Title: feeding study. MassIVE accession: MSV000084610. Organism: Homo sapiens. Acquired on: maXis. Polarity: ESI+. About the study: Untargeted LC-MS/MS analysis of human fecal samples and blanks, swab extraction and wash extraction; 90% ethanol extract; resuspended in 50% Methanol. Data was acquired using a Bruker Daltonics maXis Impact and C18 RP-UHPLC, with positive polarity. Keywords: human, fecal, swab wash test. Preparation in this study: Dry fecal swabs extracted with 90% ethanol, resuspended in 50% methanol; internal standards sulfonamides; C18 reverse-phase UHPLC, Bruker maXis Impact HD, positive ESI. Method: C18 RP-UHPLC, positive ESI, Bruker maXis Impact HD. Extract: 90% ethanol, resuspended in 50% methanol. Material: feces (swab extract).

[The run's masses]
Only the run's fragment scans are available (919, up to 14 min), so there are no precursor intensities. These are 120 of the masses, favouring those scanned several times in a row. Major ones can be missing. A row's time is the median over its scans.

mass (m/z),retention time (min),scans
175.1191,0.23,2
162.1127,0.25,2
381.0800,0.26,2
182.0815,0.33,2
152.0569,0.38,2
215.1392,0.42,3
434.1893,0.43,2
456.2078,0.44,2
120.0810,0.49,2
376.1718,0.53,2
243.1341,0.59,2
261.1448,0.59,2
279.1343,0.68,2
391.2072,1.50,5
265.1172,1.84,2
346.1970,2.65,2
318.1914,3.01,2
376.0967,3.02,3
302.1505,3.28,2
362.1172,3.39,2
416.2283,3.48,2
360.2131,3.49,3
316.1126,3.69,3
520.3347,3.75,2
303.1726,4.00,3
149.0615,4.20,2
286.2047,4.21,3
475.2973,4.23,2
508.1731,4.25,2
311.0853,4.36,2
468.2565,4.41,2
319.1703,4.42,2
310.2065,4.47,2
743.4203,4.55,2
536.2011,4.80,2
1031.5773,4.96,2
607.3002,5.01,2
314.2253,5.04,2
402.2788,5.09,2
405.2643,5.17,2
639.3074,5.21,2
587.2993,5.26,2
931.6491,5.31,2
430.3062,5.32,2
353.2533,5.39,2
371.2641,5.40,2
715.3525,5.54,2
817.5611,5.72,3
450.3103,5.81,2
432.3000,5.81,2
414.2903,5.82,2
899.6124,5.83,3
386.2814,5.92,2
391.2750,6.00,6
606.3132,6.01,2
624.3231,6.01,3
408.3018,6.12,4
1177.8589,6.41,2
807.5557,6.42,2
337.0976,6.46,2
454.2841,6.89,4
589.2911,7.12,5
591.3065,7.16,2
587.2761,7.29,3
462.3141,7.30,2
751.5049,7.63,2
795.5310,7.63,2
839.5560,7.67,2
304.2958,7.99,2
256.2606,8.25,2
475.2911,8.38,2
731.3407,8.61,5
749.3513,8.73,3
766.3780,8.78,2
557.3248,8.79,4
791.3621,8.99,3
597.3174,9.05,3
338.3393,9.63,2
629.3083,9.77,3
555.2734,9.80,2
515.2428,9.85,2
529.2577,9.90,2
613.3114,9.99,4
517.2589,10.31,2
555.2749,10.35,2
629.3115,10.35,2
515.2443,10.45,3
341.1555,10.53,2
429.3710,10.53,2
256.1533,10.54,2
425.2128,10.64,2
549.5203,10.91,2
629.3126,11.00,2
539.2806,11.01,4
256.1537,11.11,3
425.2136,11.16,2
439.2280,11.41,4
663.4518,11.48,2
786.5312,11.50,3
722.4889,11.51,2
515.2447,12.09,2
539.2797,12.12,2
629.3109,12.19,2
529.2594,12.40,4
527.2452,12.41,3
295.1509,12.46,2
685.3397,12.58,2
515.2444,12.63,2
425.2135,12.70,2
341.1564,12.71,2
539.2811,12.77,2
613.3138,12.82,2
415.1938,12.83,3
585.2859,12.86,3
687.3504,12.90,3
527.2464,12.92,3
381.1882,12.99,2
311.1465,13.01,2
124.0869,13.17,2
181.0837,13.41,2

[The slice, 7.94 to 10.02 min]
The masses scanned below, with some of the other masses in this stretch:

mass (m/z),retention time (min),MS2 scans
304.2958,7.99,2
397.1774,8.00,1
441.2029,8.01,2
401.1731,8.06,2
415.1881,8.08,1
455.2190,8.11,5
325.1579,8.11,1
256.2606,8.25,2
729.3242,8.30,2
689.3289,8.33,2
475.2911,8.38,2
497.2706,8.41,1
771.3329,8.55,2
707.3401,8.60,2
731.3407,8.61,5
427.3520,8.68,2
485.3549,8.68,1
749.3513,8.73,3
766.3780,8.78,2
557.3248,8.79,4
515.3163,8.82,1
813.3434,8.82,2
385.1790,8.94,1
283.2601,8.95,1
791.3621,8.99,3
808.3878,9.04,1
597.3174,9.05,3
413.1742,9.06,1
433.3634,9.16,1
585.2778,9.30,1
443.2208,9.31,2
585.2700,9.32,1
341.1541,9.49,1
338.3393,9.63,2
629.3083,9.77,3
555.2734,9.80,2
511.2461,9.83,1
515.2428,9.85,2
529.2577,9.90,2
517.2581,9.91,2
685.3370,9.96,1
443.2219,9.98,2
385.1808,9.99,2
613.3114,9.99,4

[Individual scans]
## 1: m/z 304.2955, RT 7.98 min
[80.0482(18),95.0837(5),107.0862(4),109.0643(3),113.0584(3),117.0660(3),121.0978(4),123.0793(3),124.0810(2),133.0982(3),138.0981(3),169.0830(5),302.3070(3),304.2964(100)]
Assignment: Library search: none. Candidate ion formulas, none certain: C16H38N3O2+, score 0.09.

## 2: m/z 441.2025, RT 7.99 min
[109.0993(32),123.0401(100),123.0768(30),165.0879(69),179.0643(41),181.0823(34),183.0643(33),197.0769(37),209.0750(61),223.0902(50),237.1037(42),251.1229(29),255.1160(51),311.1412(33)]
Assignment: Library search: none. No confident formula.

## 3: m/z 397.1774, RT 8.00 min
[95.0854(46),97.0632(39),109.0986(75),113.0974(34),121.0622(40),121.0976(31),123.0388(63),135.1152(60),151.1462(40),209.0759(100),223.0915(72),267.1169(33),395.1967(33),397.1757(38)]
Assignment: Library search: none. No confident formula. Low-mass fragments fit 113.0974 C7H13O+.

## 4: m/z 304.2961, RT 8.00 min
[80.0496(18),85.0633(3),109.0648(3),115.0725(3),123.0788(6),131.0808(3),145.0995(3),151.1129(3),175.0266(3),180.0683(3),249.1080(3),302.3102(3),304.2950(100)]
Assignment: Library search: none. Candidate ion formulas, none certain: C16H38N3O2+, score 0.11. Low-mass fragments fit 80.0496 C5H6N+.

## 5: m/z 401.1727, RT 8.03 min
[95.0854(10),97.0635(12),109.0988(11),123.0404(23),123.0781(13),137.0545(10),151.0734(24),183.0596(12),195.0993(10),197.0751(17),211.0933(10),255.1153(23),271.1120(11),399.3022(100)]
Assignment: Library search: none. No confident formula. Precursor loses C6H10O4 to 255.1153.

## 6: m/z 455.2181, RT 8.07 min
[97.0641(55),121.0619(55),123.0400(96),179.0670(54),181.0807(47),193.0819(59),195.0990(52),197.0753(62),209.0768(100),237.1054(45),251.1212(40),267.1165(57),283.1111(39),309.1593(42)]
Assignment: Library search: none. No confident formula. Precursor loses C6H10O4 to 309.1593.

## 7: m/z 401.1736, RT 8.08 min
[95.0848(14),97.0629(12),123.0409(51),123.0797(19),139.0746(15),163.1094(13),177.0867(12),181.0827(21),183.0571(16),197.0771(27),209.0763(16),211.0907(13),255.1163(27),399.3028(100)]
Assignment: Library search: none. No confident formula. Precursor loses C6H10O4 to 255.1163.

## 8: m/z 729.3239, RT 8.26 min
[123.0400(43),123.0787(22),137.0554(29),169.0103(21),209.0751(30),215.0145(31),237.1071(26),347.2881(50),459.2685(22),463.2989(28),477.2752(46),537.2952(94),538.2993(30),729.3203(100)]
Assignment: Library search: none. No confident formula.

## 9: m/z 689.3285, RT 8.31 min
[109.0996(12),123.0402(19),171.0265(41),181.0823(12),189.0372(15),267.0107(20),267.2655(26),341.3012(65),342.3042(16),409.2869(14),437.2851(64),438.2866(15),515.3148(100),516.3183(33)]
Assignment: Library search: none. No confident formula.

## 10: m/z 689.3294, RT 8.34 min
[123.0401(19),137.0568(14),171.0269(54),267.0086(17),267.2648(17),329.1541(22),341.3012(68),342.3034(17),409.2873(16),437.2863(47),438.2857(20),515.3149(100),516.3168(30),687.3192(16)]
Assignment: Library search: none. No confident formula.

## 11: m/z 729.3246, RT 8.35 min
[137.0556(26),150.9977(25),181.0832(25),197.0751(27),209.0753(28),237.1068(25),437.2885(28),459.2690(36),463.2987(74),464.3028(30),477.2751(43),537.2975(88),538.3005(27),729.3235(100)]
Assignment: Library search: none. No confident formula.

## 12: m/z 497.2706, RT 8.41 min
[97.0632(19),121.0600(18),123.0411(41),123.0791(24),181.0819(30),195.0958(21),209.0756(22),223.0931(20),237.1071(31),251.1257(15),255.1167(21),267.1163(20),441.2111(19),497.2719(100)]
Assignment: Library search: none. No confident formula. Precursor loses C4H8 to 441.2111.

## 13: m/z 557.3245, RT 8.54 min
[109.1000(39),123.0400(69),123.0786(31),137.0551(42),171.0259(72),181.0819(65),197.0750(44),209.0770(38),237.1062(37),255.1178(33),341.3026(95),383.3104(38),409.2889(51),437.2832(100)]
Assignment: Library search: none. No confident formula.

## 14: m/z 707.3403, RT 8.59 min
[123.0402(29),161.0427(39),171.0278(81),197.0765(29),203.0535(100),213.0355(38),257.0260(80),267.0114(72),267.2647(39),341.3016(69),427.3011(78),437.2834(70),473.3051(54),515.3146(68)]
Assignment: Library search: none. No confident formula.

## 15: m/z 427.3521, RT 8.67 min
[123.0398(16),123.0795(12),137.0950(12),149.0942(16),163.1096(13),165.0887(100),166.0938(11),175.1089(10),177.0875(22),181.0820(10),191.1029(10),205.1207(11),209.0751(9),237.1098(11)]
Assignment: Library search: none. Candidate ion formulas, none certain: C24H47N2O4+, score 0.41.

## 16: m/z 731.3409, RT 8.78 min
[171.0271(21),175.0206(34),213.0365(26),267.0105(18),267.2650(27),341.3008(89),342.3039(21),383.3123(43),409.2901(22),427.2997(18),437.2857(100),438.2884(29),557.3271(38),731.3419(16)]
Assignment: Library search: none. No confident formula.

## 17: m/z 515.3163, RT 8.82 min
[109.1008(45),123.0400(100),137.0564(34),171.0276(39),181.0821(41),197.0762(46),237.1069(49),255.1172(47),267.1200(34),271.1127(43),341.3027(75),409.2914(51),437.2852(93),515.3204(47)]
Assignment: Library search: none. Candidate ion formulas, none certain: C26H47N2O6S+, score 0.31.

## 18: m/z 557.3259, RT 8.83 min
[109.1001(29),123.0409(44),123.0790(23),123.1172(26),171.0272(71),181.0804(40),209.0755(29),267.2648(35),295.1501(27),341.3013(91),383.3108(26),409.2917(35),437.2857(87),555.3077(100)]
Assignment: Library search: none. No confident formula. Low-mass fragments fit 123.1172 C9H15+.

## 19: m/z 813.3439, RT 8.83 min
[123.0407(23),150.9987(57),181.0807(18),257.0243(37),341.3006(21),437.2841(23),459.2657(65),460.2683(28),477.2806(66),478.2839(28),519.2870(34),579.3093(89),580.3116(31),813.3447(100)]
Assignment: Best ion formula, uncertain: C37H58NaO18+. This scan alone may not settle the call.

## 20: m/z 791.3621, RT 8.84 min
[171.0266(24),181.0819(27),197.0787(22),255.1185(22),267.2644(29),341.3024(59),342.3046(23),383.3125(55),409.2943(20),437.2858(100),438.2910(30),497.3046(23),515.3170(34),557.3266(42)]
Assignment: Best ion formula, uncertain: C37H59O18+. Another ion of the same compound would help confirm this.

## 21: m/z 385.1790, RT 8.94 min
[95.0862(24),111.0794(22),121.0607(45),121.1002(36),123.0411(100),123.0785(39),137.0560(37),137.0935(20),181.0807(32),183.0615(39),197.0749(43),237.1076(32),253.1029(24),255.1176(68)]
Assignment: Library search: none. No confident formula. Low-mass fragments fit 95.0862 C7H11+.

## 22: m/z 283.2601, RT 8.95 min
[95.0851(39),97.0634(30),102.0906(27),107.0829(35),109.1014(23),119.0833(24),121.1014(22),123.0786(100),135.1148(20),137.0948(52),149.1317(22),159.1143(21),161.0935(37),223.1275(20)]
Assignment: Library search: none. No confident formula.

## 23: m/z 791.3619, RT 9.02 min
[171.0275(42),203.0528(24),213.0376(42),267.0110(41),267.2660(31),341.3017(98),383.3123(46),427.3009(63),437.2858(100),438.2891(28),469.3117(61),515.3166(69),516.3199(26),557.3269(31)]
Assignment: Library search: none. No confident formula.

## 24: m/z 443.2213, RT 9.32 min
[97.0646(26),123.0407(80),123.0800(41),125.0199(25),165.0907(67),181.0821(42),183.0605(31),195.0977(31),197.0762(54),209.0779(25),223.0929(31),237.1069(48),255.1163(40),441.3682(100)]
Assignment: Best ion formula, uncertain: C20H36NaO9+. This scan alone may not settle the call. Estimated probability 0.50.
Fragment ions: 97.0646 = C6H9O+; 125.0199 = C4H6NaO3+; 165.0907 = C10H13O2+; 195.0977 = C9H16NaO3+; 209.0779 = C9H14NaO4+; 223.0929 = C10H16NaO4+

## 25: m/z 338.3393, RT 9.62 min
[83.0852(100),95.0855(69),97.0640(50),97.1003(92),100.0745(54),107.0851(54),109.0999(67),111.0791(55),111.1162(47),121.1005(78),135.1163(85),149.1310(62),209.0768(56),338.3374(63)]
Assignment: C22H43NO, [M+H]+: FA 22:1 amide or an isomer (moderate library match). Belongs to fatty acid amide.
Fragment ions: 83.0852 = C6H11+; 95.0855 = C7H11+; 97.0640 = C6H9O+; 97.1003 = C7H13+; 100.0745 = C5H10NO+; 107.0851 = C8H11+; 109.0999 = C8H13+; 111.1162 = C8H15+; 121.1005 = C9H13+; 135.1163 = C10H15+

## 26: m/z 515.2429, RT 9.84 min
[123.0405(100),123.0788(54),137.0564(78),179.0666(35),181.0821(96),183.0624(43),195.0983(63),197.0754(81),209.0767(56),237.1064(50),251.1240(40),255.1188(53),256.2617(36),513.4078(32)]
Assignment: Best ion formula, uncertain: C21H35N6O9+. This spectrum alone may not be enough to confirm it. Estimated probability 0.53.

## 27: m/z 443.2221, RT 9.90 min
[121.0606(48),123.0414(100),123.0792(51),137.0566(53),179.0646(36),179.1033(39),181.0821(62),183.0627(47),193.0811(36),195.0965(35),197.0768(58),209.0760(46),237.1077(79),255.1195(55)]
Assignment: Best ion formula, uncertain: C20H36NaO9+. This scan alone may not settle the call. Estimated probability 0.67.
Fragment ions: 137.0566 = C6H10NaO2+; 179.1033 = C9H16NaO2+; 183.0627 = C7H12NaO4+; 255.1195 = C11H20NaO5+ (C9H16O4 lost)

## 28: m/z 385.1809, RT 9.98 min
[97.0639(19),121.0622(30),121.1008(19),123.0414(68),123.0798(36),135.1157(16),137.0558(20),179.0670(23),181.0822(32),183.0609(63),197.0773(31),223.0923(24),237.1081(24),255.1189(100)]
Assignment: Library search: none. No confident formula.

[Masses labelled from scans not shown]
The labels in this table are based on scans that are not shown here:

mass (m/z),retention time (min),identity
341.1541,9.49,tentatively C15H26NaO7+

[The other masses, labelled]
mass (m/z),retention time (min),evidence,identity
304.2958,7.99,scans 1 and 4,unassigned
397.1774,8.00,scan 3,unassigned
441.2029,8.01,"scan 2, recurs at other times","unassigned (perhaps background, or a peak's tail)"
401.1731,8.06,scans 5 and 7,unassigned
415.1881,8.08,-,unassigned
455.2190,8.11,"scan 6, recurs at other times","unassigned (perhaps background, or a peak's tail)"
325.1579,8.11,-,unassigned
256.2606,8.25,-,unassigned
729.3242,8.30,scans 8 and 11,unassigned
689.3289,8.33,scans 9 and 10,unassigned
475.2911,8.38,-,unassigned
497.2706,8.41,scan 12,unassigned
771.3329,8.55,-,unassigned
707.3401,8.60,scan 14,unassigned
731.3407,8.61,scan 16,unassigned
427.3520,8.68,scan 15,unassigned
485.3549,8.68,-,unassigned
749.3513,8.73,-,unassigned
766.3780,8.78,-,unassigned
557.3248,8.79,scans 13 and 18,unassigned
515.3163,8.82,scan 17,unassigned
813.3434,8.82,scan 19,tentatively C37H58NaO18+
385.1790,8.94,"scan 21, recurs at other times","unassigned (perhaps background, or a peak's tail)"
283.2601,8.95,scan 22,unassigned
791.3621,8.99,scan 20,tentatively C37H59O18+
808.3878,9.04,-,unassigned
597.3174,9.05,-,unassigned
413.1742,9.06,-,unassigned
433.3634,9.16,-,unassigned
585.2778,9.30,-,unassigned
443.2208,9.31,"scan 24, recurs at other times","tentatively C20H36NaO9+ (perhaps background, or a peak's tail)"
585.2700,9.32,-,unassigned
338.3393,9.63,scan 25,"tentatively FA 22:1 amide or an isomer, C22H43NO [M+H]+, usually a lab contaminant"
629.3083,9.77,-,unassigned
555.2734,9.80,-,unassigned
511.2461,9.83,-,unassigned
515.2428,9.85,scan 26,tentatively C21H35N6O9+
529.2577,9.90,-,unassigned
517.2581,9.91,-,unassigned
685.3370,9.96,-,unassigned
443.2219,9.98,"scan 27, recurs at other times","tentatively C20H36NaO9+ (perhaps background, or a peak's tail)"
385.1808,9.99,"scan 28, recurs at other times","unassigned (perhaps background, or a peak's tail)"
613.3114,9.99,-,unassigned